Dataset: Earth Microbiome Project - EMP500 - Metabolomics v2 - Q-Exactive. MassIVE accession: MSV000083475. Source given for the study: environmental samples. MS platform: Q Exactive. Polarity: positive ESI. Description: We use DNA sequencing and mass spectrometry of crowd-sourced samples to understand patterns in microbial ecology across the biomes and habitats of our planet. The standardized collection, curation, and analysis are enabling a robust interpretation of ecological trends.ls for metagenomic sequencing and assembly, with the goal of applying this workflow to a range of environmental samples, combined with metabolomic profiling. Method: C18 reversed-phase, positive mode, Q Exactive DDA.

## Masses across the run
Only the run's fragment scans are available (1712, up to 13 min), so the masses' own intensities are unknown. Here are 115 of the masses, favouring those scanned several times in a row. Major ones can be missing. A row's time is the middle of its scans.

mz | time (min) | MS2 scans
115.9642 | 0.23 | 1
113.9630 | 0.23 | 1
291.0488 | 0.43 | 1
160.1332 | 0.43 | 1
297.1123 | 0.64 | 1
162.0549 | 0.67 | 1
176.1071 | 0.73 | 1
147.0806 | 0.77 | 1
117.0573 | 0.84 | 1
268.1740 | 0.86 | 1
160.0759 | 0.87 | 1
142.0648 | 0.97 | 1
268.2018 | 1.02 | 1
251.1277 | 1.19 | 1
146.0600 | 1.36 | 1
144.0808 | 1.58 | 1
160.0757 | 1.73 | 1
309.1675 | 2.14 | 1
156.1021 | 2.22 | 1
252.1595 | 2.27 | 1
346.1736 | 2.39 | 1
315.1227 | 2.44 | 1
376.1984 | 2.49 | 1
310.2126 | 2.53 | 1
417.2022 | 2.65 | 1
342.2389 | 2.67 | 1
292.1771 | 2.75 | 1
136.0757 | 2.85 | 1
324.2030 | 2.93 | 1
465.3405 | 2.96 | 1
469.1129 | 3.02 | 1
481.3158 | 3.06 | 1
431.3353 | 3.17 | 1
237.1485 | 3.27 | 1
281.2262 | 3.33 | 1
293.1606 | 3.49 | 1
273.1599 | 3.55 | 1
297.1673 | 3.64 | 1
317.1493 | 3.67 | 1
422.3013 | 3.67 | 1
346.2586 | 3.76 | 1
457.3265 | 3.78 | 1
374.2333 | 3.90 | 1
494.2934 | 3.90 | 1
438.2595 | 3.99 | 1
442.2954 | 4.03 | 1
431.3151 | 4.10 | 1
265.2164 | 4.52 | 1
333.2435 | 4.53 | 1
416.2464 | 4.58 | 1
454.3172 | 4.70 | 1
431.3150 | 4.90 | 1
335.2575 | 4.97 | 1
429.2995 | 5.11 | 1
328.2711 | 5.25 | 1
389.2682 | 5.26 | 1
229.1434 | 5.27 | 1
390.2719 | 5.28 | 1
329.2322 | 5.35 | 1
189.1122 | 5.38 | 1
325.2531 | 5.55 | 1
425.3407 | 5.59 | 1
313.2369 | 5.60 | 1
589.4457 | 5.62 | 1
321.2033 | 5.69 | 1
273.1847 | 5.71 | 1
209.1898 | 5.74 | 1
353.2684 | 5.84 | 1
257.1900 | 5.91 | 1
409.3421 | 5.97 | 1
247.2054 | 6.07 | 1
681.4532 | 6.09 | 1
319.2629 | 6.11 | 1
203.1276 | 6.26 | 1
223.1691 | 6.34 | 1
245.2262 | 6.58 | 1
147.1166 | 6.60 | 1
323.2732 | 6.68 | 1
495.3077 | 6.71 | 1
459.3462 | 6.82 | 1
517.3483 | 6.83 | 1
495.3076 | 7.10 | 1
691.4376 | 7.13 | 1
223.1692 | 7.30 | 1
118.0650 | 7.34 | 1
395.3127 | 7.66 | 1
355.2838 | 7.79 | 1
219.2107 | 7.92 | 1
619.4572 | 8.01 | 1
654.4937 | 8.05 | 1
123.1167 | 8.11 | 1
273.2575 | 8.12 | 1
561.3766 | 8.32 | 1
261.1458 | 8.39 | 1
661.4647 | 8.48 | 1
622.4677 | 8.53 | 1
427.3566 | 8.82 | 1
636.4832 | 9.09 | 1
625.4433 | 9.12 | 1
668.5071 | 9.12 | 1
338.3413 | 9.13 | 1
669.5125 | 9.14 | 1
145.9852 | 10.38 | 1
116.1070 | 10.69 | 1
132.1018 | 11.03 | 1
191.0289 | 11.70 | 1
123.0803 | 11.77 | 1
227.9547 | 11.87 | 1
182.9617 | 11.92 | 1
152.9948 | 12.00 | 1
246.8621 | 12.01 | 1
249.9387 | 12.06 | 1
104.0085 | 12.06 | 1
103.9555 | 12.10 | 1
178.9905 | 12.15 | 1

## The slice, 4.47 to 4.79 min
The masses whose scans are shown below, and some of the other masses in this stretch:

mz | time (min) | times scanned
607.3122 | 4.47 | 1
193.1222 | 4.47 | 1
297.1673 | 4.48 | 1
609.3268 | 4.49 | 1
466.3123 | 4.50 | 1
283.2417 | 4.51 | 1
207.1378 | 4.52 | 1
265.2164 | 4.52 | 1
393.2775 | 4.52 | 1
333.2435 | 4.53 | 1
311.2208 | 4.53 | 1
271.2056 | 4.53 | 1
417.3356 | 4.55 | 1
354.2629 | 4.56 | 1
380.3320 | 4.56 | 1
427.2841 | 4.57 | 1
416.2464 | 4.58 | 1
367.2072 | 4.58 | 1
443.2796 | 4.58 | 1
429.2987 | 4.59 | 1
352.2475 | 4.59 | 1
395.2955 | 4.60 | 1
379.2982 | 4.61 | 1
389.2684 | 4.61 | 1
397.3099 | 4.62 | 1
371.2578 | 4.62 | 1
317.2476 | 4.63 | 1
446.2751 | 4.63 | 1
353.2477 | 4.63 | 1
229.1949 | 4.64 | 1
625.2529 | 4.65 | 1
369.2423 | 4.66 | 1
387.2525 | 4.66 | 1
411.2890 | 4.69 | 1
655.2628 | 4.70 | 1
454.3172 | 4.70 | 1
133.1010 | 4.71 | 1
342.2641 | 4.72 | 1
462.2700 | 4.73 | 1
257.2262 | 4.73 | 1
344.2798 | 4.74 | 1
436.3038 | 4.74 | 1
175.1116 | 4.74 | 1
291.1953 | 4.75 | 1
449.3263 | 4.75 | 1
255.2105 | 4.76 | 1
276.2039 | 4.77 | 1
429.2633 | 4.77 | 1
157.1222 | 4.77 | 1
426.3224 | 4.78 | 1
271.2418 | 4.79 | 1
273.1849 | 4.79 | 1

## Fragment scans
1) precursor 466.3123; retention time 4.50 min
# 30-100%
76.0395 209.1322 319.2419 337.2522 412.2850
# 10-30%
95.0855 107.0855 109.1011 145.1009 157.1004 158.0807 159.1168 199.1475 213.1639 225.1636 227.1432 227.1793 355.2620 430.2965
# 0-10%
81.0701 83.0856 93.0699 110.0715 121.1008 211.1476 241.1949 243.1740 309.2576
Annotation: Small ions: 159.1168 C12H15+, 158.0807 C7H12NO3+, 145.1009 C11H13+, 110.0715 C5H8N3+, 109.1011 C8H13+, 107.0855 C8H11+, 95.0855 C7H11+, 93.0699 C7H9+, 83.0856 C6H11+, 81.0701 C6H9+, 76.0395 C2H6NO2+. Formula: undetermined. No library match.

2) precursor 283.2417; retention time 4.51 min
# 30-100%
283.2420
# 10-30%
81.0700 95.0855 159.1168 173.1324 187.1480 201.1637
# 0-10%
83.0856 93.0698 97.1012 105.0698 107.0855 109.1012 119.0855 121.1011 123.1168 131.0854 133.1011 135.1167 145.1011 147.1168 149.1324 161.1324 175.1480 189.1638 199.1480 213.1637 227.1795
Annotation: The ion is C21H31+.
Chance of each structure for C21H34O2 [M+H-2H2O]+: C=CC1CCC2C3C(O)CC4CC(O)CCC4(C)C3CCC12C, p=0.16 | C=CC1CCC2C3CCC4CC(O)CCC4(C)C3CC(O)C12C, p=0.09 | not listed, p=0.75
Peaks: 81.0700 C6H9+ | 83.0856 C6H11+ | 93.0698 C7H9+ | 95.0855 C7H11+ | 97.1012 C7H13+ | 105.0698 C8H9+ | 107.0855 C8H11+ | 109.1012 C8H13+ | 119.0855 C9H11+ | 123.1168 C9H15+ | 131.0854 C10H11+ | 145.1011 C11H13+ | 149.1324 C11H17+ | 159.1168 C12H15+ | 161.1324 C12H17+ | 173.1324 C13H17+ | 175.1480 C13H19+ | 187.1480 C14H19+ (C7H12 lost) | 189.1638 C14H21+ (C7H10 lost) | 199.1480 C15H19+ (C6H12 lost) | 201.1637 C15H21+ (C6H10 lost) | 213.1637 C16H21+ (C5H10 lost) | 227.1795 C17H23+ (C4H8 lost) | 283.2420 precursor

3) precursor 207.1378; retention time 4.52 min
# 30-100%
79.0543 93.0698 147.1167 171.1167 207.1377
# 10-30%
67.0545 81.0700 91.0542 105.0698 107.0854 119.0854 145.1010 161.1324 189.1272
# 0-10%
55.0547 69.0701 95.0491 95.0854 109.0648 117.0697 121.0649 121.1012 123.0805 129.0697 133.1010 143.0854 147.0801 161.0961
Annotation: The ion is C13H19O2+.
Peaks: 67.0545 C5H7+ | 69.0701 C5H9+ | 79.0543 C6H7+ | 81.0700 C6H9+ | 91.0542 C7H7+ | 93.0698 C7H9+ | 95.0491 C6H7O+ | 95.0854 C7H11+ | 105.0698 C8H9+ | 107.0854 C8H11+ | 119.0854 C9H11+ (C4H8O2 lost) | 129.0697 C10H9+ | 143.0854 C11H11+ | 145.1010 C11H13+ (C2H6O2 lost) | 161.0961 C11H13O+ (C2H6O lost) | 161.1324 C12H17+ (CH2O2 lost) | 171.1167 C13H15+ (2 H2O lost) | 189.1272 C13H17O+ (H2O lost) | 207.1377 precursor

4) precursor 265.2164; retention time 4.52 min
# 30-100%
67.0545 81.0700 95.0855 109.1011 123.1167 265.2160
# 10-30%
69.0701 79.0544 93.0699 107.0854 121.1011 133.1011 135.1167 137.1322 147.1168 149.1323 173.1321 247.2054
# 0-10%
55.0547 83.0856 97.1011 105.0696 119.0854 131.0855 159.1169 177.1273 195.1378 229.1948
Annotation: The ion is C17H29O2+.
Peaks: 55.0547 C4H7+ | 67.0545 C5H7+ | 69.0701 C5H9+ | 79.0544 C6H7+ | 81.0700 C6H9+ | 83.0856 C6H11+ | 93.0699 C7H9+ | 95.0855 C7H11+ | 97.1011 C7H13+ | 105.0696 C8H9+ | 107.0854 C8H11+ | 109.1011 C8H13+ | 119.0854 C9H11+ | 123.1167 C9H15+ | 131.0855 C10H11+ | 137.1322 C10H17+ | 149.1323 C11H17+ | 177.1273 C12H17O+ (C5H12O lost) | 195.1378 C12H19O2+ (C5H10 lost) | 229.1948 C17H25+ (2 H2O lost) | 247.2054 C17H27O+ (H2O lost) | 265.2160 precursor

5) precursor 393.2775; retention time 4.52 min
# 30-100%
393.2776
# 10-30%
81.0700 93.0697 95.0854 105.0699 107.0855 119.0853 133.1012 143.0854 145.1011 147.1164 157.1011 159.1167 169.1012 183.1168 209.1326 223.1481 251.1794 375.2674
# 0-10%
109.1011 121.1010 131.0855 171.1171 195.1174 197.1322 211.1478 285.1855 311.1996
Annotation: The ion is C27H37O2+.
Peaks: 81.0700 C6H9+ | 93.0697 C7H9+ | 95.0854 C7H11+ | 105.0699 C8H9+ | 107.0855 C8H11+ | 109.1011 C8H13+ | 119.0853 C9H11+ | 131.0855 C10H11+ | 143.0854 C11H11+ | 145.1011 C11H13+ | 157.1011 C12H13+ | 159.1167 C12H15+ | 169.1012 C13H13+ | 171.1171 C13H15+ | 183.1168 C14H15+ | 195.1174 C15H15+ | 197.1322 C15H17+ | 209.1326 C16H17+ | 211.1478 C16H19+ | 223.1481 C17H19+ | 251.1794 C19H23+ | 285.1855 C19H25O2+ | 311.1996 C21H27O2+ (C6H10 lost) | 375.2674 C27H35O+ (H2O lost) | 393.2776 precursor

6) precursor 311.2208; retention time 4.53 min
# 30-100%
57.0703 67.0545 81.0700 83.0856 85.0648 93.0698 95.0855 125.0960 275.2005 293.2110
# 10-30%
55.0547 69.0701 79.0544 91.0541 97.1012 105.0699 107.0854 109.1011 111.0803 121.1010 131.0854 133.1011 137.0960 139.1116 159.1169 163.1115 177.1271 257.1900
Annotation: The ion is C18H31O4+.
Peaks: 55.0547 C4H7+ | 57.0703 C4H9+ | 67.0545 C5H7+ | 69.0701 C5H9+ | 79.0544 C6H7+ | 81.0700 C6H9+ | 83.0856 C6H11+ | 85.0648 C5H9O+ | 91.0541 C7H7+ | 93.0698 C7H9+ | 95.0855 C7H11+ | 97.1012 C7H13+ | 105.0699 C8H9+ | 107.0854 C8H11+ | 109.1011 C8H13+ | 111.0803 C7H11O+ | 125.0960 C8H13O+ | 131.0854 C10H11+ | 137.0960 C9H13O+ | 139.1116 C9H15O+ | 159.1169 C12H15+ | 163.1115 C11H15O+ | 177.1271 C12H17O+ | 257.1900 C18H25O+ (3 H2O lost) | 275.2005 C18H27O2+ (2 H2O lost) | 293.2110 C18H29O3+ (H2O lost)

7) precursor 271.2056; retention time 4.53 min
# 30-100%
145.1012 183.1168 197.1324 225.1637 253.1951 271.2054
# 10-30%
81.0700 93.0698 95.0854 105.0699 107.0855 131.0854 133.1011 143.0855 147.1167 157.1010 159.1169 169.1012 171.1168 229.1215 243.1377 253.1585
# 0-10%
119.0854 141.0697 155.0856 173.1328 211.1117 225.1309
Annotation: The ion is C19H27O+.
Peaks: 81.0700 C6H9+ | 93.0698 C7H9+ | 95.0854 C7H11+ | 105.0699 C8H9+ | 107.0855 C8H11+ | 119.0854 C9H11+ | 131.0854 C10H11+ | 141.0697 C11H9+ | 143.0855 C11H11+ | 145.1012 C11H13+ | 155.0856 C12H11+ | 157.1010 C12H13+ | 159.1169 C12H15+ | 169.1012 C13H13+ | 171.1168 C13H15+ | 173.1328 C13H17+ (C6H10O lost) | 183.1168 C14H15+ (C5H12O lost) | 197.1324 C15H17+ (C4H10O lost) | 225.1637 C17H21+ (C2H6O lost) | 253.1951 C19H25+ (H2O lost) | 271.2054 precursor

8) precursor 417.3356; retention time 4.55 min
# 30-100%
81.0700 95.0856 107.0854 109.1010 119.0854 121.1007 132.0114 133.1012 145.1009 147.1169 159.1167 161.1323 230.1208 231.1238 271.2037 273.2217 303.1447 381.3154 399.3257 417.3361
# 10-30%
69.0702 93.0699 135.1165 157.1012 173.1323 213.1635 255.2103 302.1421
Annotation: The ion is C27H45O3+. Class: Steroids and steroid derivatives.
Chance of each structure for C27H44O3 [M+H]+: Secalciferol, C=C1CCC(O)CC1=CC=C1CCCC2(C)C1CCC2C(C)CCC(O)C(C)(C)O, p=0.20 | CC(CO)CCC1OC2CC3C4CCC5CC(=O)CCC5(C)C4CCC3(C)C2C1C, p=0.06 | epoxy-7alpha-hydroxycholesterol, CC(CCC1OC1(C)C)C1CCC2C3C(O)C=C4CC(O)CCC4(C)C3CCC12C, p=0.03 | not listed, p=0.71
Peaks: 69.0702 C5H9+ | 81.0700 C6H9+ | 93.0699 C7H9+ | 95.0856 C7H11+ | 107.0854 C8H11+ | 109.1010 C8H13+ | 119.0854 C9H11+ | 145.1009 C11H13+ | 157.1012 C12H13+ | 159.1167 C12H15+ | 161.1323 C12H17+ | 173.1323 C13H17+ | 213.1635 C16H21+ | 255.2103 C19H27+ | 273.2217 C19H29O+ | 381.3154 C27H41O+ (2 H2O lost) | 399.3257 C27H43O2+ (H2O lost) | 417.3361 precursor

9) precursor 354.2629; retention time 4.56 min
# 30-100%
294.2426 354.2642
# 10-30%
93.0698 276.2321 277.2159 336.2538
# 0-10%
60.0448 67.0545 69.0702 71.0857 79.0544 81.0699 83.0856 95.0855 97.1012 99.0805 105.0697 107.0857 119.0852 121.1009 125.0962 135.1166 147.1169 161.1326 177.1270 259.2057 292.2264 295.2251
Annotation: The ion is C20H36NO4+.
Peaks: 60.0448 C2H6NO+ | 67.0545 C5H7+ | 71.0857 C5H11+ | 81.0699 C6H9+ | 93.0698 C7H9+ | 95.0855 C7H11+ | 97.1012 C7H13+ | 99.0805 C6H11O+ | 107.0857 C8H11+ | 161.1326 C12H17+ | 177.1270 C12H17O+ | 259.2057 C18H27O+ | 276.2321 C18H30NO+ (C2H6O3 lost) | 277.2159 C18H29O2+ (C2H7NO2 lost) | 292.2264 C18H30NO2+ (C2H6O2 lost) | 294.2426 C18H32NO2+ (C2H4O2 lost) | 336.2538 C20H34NO3+ (H2O lost) | 354.2642 precursor

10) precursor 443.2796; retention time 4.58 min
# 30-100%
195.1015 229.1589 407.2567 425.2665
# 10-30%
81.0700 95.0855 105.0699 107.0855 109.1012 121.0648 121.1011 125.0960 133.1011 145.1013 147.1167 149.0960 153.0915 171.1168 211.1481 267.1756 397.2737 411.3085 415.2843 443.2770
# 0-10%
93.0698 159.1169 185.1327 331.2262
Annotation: The ion is C27H39O5+.
Peaks: 81.0700 C6H9+ | 93.0698 C7H9+ | 95.0855 C7H11+ | 105.0699 C8H9+ | 107.0855 C8H11+ | 109.1012 C8H13+ | 121.0648 C8H9O+ | 125.0960 C8H13O+ | 145.1013 C11H13+ | 149.0960 C10H13O+ | 153.0915 C9H13O2+ | 159.1169 C12H15+ | 171.1168 C13H15+ | 185.1327 C14H17+ | 195.1015 C11H15O3+ | 211.1481 C16H19+ | 229.1589 C16H21O+ | 331.2262 C21H31O3+ | 397.2737 C26H37O3+ (CH2O2 lost) | 407.2567 C27H35O3+ (2 H2O lost) | 415.2843 C26H39O4+ (CO lost) | 443.2770 precursor

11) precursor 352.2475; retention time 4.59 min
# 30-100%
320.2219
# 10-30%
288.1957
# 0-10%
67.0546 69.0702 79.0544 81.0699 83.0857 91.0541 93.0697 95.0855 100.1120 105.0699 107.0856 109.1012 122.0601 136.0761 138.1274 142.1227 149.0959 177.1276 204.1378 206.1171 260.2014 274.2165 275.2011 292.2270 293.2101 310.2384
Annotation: The ion is C20H34NO4+.
Peaks: 95.0855 C7H11+ | 100.1120 C6H14N+ | 288.1957 C18H26NO2+ | 320.2219 C19H30NO3+ (CH4O lost)

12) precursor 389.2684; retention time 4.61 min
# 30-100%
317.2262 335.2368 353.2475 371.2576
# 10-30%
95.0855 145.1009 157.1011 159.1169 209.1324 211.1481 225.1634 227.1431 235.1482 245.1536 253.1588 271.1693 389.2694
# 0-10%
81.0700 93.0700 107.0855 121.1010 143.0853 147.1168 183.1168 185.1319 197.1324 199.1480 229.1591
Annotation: The ion is C24H37O4+. Class: Steroids and steroid derivatives.
Peaks: 81.0700 C6H9+ | 93.0700 C7H9+ | 95.0855 C7H11+ | 107.0855 C8H11+ | 143.0853 C11H11+ | 145.1009 C11H13+ | 157.1011 C12H13+ | 159.1169 C12H15+ | 183.1168 C14H15+ | 185.1319 C14H17+ | 197.1324 C15H17+ | 199.1480 C15H19+ | 209.1324 C16H17+ | 211.1481 C16H19+ | 225.1634 C17H21+ | 227.1431 C16H19O+ | 229.1591 C16H21O+ | 245.1536 C16H21O2+ | 271.1693 C18H23O2+ | 317.2262 C24H29+ | 335.2368 C24H31O+ (3 H2O lost) | 353.2475 C24H33O2+ (2 H2O lost) | 371.2576 C24H35O3+ (H2O lost) | 389.2694 precursor

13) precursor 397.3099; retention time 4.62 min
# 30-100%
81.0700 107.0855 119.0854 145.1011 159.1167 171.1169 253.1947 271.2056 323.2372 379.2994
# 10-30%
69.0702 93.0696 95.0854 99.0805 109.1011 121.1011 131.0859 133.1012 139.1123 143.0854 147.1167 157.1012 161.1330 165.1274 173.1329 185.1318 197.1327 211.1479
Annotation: The ion is C27H41O2+. Class: Steroids and steroid derivatives.
Peaks: 69.0702 C5H9+ | 81.0700 C6H9+ | 93.0696 C7H9+ | 95.0854 C7H11+ | 99.0805 C6H11O+ | 107.0855 C8H11+ | 109.1011 C8H13+ | 119.0854 C9H11+ | 131.0859 C10H11+ | 139.1123 C9H15O+ | 143.0854 C11H11+ | 145.1011 C11H13+ | 157.1012 C12H13+ | 159.1167 C12H15+ | 161.1330 C12H17+ | 165.1274 C11H17O+ | 171.1169 C13H15+ | 173.1329 C13H17+ | 185.1318 C14H17+ | 197.1327 C15H17+ | 211.1479 C16H19+ | 253.1947 C19H25+ | 271.2056 C19H27O+ | 323.2372 C23H31O+ (C4H10O lost) | 379.2994 C27H39O+ (H2O lost)

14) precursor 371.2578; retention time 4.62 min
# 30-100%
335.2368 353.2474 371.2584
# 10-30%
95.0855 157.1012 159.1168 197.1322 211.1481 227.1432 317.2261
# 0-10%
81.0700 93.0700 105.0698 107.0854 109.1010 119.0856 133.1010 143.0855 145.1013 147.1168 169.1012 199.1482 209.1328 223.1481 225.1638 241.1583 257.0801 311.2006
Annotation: The ion is C24H35O3+. Class: Steroids and steroid derivatives.
Peaks: 81.0700 C6H9+ | 93.0700 C7H9+ | 95.0855 C7H11+ | 105.0698 C8H9+ | 107.0854 C8H11+ | 109.1010 C8H13+ | 119.0856 C9H11+ | 143.0855 C11H11+ | 145.1013 C11H13+ | 157.1012 C12H13+ | 159.1168 C12H15+ | 169.1012 C13H13+ | 197.1322 C15H17+ | 199.1482 C15H19+ | 209.1328 C16H17+ | 211.1481 C16H19+ | 223.1481 C17H19+ | 225.1638 C17H21+ | 227.1432 C16H19O+ | 241.1583 C17H21O+ | 311.2006 C21H27O2+ (C3H8O lost) | 317.2261 C24H29+ (3 H2O lost) | 335.2368 C24H31O+ (2 H2O lost) | 353.2474 C24H33O2+ (H2O lost) | 371.2584 precursor

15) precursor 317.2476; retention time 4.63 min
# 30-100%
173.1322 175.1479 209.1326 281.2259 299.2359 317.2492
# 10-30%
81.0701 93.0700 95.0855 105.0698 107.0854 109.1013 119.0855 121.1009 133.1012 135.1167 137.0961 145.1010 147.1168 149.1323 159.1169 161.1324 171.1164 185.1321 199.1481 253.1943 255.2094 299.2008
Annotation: Tentative: pregnenolone (C21H32O2, [M+H]+), C12(C)CCC3C(CC=C4CC(O)CCC43C)C1CCC2C(C)=O, or a close isomer. Class: Steroids and steroid derivatives.
Peaks: 81.0701 C6H9+ | 93.0700 C7H9+ | 95.0855 C7H11+ | 105.0698 C8H9+ | 107.0854 C8H11+ | 109.1013 C8H13+ | 119.0855 C9H11+ | 145.1010 C11H13+ | 149.1323 C11H17+ | 159.1169 C12H15+ | 161.1324 C12H17+ | 171.1164 C13H15+ | 173.1322 C13H17+ | 175.1479 C13H19+ | 185.1321 C14H17+ | 199.1481 C15H19+ | 281.2259 C21H29+ (2 H2O lost) | 299.2359 C21H31O+ (H2O lost) | 317.2492 precursor

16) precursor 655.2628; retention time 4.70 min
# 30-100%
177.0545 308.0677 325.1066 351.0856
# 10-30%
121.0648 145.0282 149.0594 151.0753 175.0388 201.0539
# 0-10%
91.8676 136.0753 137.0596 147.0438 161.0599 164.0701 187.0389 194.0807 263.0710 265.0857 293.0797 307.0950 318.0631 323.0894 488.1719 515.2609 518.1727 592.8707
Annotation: Ion C37H39N2O9+, likely [M+H]+ of C37H38N2O9; structure open.
Chance of each structure for C37H38N2O9 [M+H]+: COc1cc(C=C(Oc2ccc(C=CC(=O)NCCc3ccc(O)c(OC)c3)cc2OC)C(=O)NCCc2ccc(O)cc2)ccc1O (in silico), p=0.15 | not listed, p=0.85
Peaks: 121.0648 C8H9O+ | 137.0596 C8H9O2+ | 145.0282 C9H5O2+ | 149.0594 C9H9O2+ | 151.0753 C9H11O2+ | 161.0599 C10H9O2+ | 164.0701 C9H10NO2+ | 175.0388 C10H7O3+ | 177.0545 C10H9O3+ | 187.0389 C11H7O3+ | 194.0807 C10H12NO3+ | 201.0539 C12H9O3+ | 263.0710 C17H11O3+ | 265.0857 C17H13O3+ | 293.0797 C18H13O4+ | 308.0677 C18H12O5+• | 325.1066 C19H17O5+ | 351.0856 C20H15O6+

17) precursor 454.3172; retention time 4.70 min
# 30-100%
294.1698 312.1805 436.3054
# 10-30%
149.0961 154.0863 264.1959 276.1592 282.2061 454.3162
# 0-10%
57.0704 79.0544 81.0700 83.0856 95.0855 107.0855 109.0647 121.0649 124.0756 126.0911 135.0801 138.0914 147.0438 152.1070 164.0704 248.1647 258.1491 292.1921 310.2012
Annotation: Ranked ion formulas (unconfirmed): C25H44NO6+ 0.70. The first would be C25H43NO6 as [M+H]+. Under C25H44NO6+: fragments: 436.3054 C25H42NO5+, 312.1805 C16H26NO5+, 310.2012 C17H28NO4+, 294.1698 C16H24NO4+, 282.2061 C16H28NO3+, 264.1959 C16H26NO2+, 248.1647 C15H22NO2+, 154.0863 C8H12NO2+, 152.1070 C9H14NO+, 149.0961 C10H13O+, 147.0438 C9H7O2+, 138.0914 C8H12NO+, 126.0911 C7H12NO+, 124.0756 C7H10NO+, 109.0647 C7H9O+, 81.0700 C6H9+. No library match.

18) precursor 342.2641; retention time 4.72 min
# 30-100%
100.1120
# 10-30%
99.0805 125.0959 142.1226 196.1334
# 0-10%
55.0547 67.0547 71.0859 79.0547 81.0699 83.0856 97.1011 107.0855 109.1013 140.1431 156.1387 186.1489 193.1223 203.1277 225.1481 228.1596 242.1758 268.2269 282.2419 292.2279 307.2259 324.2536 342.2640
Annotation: The ion is C19H36NO4+.
Peaks: 55.0547 C4H7+ | 71.0859 C5H11+ | 81.0699 C6H9+ | 83.0856 C6H11+ | 97.1011 C7H13+ | 99.0805 C6H11O+ | 100.1120 C6H14N+ | 107.0855 C8H11+ | 125.0959 C8H13O+ | 140.1431 C9H18N+ | 142.1226 C8H16NO+ | 196.1334 C11H18NO2+ | 225.1481 C13H21O3+ | 228.1596 C12H22NO3+ | 282.2419 C17H32NO2+ (C2H4O2 lost) | 324.2536 C19H34NO3+ (H2O lost) | 342.2640 precursor

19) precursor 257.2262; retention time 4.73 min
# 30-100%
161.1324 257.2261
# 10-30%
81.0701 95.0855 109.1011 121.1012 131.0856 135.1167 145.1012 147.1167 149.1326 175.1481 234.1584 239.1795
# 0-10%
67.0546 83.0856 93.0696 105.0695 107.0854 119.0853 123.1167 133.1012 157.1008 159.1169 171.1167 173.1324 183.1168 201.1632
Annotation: The ion is C19H29+.
Chance of each structure: Androstane-3,17-diol, CC12CCC3C(CCC4CC(O)CCC43C)C1CCC2O as [M+H-2H2O]+, p=0.48 | Androstenol, CC12C=CCC1C1CCC3CC(O)CCC3(C)C1CC2 as [M+H-H2O]+, p=0.04 | (5alpha)-androstan-17-one, CC12CCC3C(CCC4CCCCC43C)C1CCC2=O as [M+H-H2O]+, p=0.04 | not listed, p=0.44
Peaks: 67.0546 C5H7+ | 81.0701 C6H9+ | 83.0856 C6H11+ | 93.0696 C7H9+ | 95.0855 C7H11+ | 105.0695 C8H9+ | 107.0854 C8H11+ | 109.1011 C8H13+ | 119.0853 C9H11+ | 123.1167 C9H15+ | 131.0856 C10H11+ | 145.1012 C11H13+ | 149.1326 C11H17+ | 157.1008 C12H13+ | 159.1169 C12H15+ (C7H14 lost) | 161.1324 C12H17+ (C7H12 lost) | 171.1167 C13H15+ (C6H14 lost) | 173.1324 C13H17+ (C6H12 lost) | 175.1481 C13H19+ (C6H10 lost) | 201.1632 C15H21+ (C4H8 lost) | 257.2261 precursor

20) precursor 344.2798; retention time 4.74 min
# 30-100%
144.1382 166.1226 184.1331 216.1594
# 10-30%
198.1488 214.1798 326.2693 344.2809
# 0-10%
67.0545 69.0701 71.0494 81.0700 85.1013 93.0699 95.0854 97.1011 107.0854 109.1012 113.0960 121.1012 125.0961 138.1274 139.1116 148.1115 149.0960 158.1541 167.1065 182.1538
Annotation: The ion is C19H38NO4+.
Peaks: 67.0545 C5H7+ | 71.0494 C4H7O+ | 81.0700 C6H9+ | 85.1013 C6H13+ | 93.0699 C7H9+ | 95.0854 C7H11+ | 107.0854 C8H11+ | 109.1012 C8H13+ | 113.0960 C7H13O+ | 125.0961 C8H13O+ | 138.1274 C9H16N+ | 139.1116 C9H15O+ | 144.1382 C8H18NO+ | 149.0960 C10H13O+ | 158.1541 C9H20NO+ | 166.1226 C10H16NO+ | 182.1538 C11H20NO+ | 184.1331 C10H18NO2+ | 198.1488 C11H20NO2+ | 214.1798 C12H24NO2+ | 216.1594 C11H22NO3+ | 326.2693 C19H36NO3+ (H2O lost) | 344.2809 precursor

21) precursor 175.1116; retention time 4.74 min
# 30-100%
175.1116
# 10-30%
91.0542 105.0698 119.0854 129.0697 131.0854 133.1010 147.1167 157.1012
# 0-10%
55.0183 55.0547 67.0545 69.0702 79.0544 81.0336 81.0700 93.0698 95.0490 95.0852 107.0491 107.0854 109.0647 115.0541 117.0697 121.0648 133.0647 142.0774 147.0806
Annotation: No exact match. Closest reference: 3-(2-methylpropyl)-3a,4,5,6-tetrahydro-2-benzofuran-1(3h)-one, CC(C)CC1OC(=O)C2=CCCCC21 ([M+H-H2O]+ 177.1274), shifted by -2.0157 (-H2). That gives C12H15O+. The scaffold is a hypothesis.
Peaks: 55.0183 C3H3O+ | 55.0547 C4H7+ | 67.0545 C5H7+ | 69.0702 C5H9+ | 79.0544 C6H7+ (C6H8O lost) | 81.0336 C5H5O+ (C7H10 lost) | 81.0700 C6H9+ (C6H6O lost) | 91.0542 C7H7+ (C5H8O lost) | 93.0698 C7H9+ (C5H6O lost) | 95.0490 C6H7O+ (C6H8 lost) | 95.0852 C7H11+ (C5H4O lost) | 105.0698 C8H9+ (C4H6O lost) | 107.0491 C7H7O+ (C5H8 lost) | 107.0854 C8H11+ (C4H4O lost) | 109.0647 C7H9O+ (C5H6 lost) | 115.0541 C9H7+ (C3H8O lost) | 117.0697 C9H9+ (C3H6O lost) | 119.0854 C9H11+ (C3H4O lost) | 121.0648 C8H9O+ (C4H6 lost) | 129.0697 C10H9+ (C2H6O lost) | 131.0854 C10H11+ (C2H4O lost) | 133.0647 C9H9O+ (C3H6 lost) | 142.0774 C11H10+• | 147.0806 C10H11O+ (C2H4 lost) | 157.1012 C12H13+ (H2O lost) | 175.1116 precursor

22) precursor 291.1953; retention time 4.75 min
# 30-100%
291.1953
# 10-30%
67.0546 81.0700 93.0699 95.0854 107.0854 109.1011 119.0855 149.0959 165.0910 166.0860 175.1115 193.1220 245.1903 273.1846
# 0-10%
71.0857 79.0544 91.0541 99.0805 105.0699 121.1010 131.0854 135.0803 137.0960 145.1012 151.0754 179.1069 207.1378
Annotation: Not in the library, but it fragments like FA 18:4 offset by +13.9793 = +O -H2. So [M+H]+ of C18H26O3. The scaffold is a hypothesis.
Peaks: 67.0546 C5H7+ | 71.0857 C5H11+ | 79.0544 C6H7+ | 81.0700 C6H9+ | 91.0541 C7H7+ | 93.0699 C7H9+ | 95.0854 C7H11+ | 99.0805 C6H11O+ | 105.0699 C8H9+ | 107.0854 C8H11+ | 109.1011 C8H13+ | 119.0855 C9H11+ | 131.0854 C10H11+ | 135.0803 C9H11O+ | 137.0960 C9H13O+ | 145.1012 C11H13+ | 149.0959 C10H13O+ | 165.0910 C10H13O2+ | 175.1115 C12H15O+ | 179.1069 C11H15O2+ | 193.1220 C12H17O2+ (C6H10O lost) | 273.1846 C18H25O2+ (H2O lost) | 291.1953 precursor

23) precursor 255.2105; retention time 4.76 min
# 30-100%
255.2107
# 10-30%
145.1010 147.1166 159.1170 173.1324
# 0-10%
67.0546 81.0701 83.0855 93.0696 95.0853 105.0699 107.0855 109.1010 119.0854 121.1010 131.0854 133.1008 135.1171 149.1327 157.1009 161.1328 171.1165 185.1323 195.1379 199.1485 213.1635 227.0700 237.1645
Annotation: The ion is C19H27+. Class: Steroids and steroid derivatives.
Peaks: 67.0546 C5H7+ | 81.0701 C6H9+ | 83.0855 C6H11+ | 93.0696 C7H9+ | 95.0853 C7H11+ | 105.0699 C8H9+ | 107.0855 C8H11+ | 109.1010 C8H13+ | 119.0854 C9H11+ | 131.0854 C10H11+ | 145.1010 C11H13+ | 149.1327 C11H17+ | 157.1009 C12H13+ (C7H14 lost) | 159.1170 C12H15+ (C7H12 lost) | 161.1328 C12H17+ (C7H10 lost) | 171.1165 C13H15+ (C6H12 lost) | 173.1324 C13H17+ (C6H10 lost) | 185.1323 C14H17+ (C5H10 lost) | 199.1485 C15H19+ (C4H8 lost) | 213.1635 C16H21+ (C3H6 lost) | 255.2107 precursor

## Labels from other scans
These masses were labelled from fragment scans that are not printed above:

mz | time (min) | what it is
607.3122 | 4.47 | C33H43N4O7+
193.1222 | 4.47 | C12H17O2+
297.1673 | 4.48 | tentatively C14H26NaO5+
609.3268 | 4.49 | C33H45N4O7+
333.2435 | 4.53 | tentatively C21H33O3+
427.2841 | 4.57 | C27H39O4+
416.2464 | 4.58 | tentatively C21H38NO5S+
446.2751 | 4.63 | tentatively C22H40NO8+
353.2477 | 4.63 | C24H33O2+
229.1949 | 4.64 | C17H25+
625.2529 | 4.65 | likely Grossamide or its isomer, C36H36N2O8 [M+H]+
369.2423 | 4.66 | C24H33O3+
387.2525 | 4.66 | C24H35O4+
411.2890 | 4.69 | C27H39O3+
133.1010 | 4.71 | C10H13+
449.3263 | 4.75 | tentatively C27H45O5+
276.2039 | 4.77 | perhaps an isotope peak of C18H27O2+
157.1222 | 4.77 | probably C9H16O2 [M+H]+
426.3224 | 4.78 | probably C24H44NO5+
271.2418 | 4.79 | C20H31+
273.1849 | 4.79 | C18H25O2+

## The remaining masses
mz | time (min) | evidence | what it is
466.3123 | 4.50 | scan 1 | unlabelled
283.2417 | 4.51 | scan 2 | C21H31+
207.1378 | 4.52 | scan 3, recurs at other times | C13H19O2+ (perhaps background, or a peak's tail)
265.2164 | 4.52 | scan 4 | C17H29O2+
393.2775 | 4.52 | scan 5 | C27H37O2+
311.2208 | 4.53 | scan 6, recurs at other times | C18H31O4+ (perhaps background, or a peak's tail)
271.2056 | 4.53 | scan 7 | C19H27O+
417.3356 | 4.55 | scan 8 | C27H45O3+
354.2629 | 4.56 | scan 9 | C20H36NO4+
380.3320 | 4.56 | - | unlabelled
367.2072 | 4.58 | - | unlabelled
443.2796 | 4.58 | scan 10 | C27H39O5+
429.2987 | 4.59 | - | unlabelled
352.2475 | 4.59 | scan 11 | C20H34NO4+
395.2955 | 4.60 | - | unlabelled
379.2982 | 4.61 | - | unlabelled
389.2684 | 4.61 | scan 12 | C24H37O4+
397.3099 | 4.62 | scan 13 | C27H41O2+
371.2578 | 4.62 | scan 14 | C24H35O3+
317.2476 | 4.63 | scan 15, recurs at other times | tentatively pregnenolone or an isomer, C21H32O2 [M+H]+ (perhaps background, or a peak's tail)
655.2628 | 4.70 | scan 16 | probably C37H38N2O9 [M+H]+
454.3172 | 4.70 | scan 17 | unlabelled
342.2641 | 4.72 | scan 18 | C19H36NO4+
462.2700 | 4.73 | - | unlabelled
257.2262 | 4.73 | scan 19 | C19H29+
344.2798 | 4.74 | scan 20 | C19H38NO4+
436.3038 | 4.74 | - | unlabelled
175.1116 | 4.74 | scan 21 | C12H15O+
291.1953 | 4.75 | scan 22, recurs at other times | probably C18H26O3 [M+H]+ (perhaps background, or a peak's tail)
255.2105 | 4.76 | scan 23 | C19H27+
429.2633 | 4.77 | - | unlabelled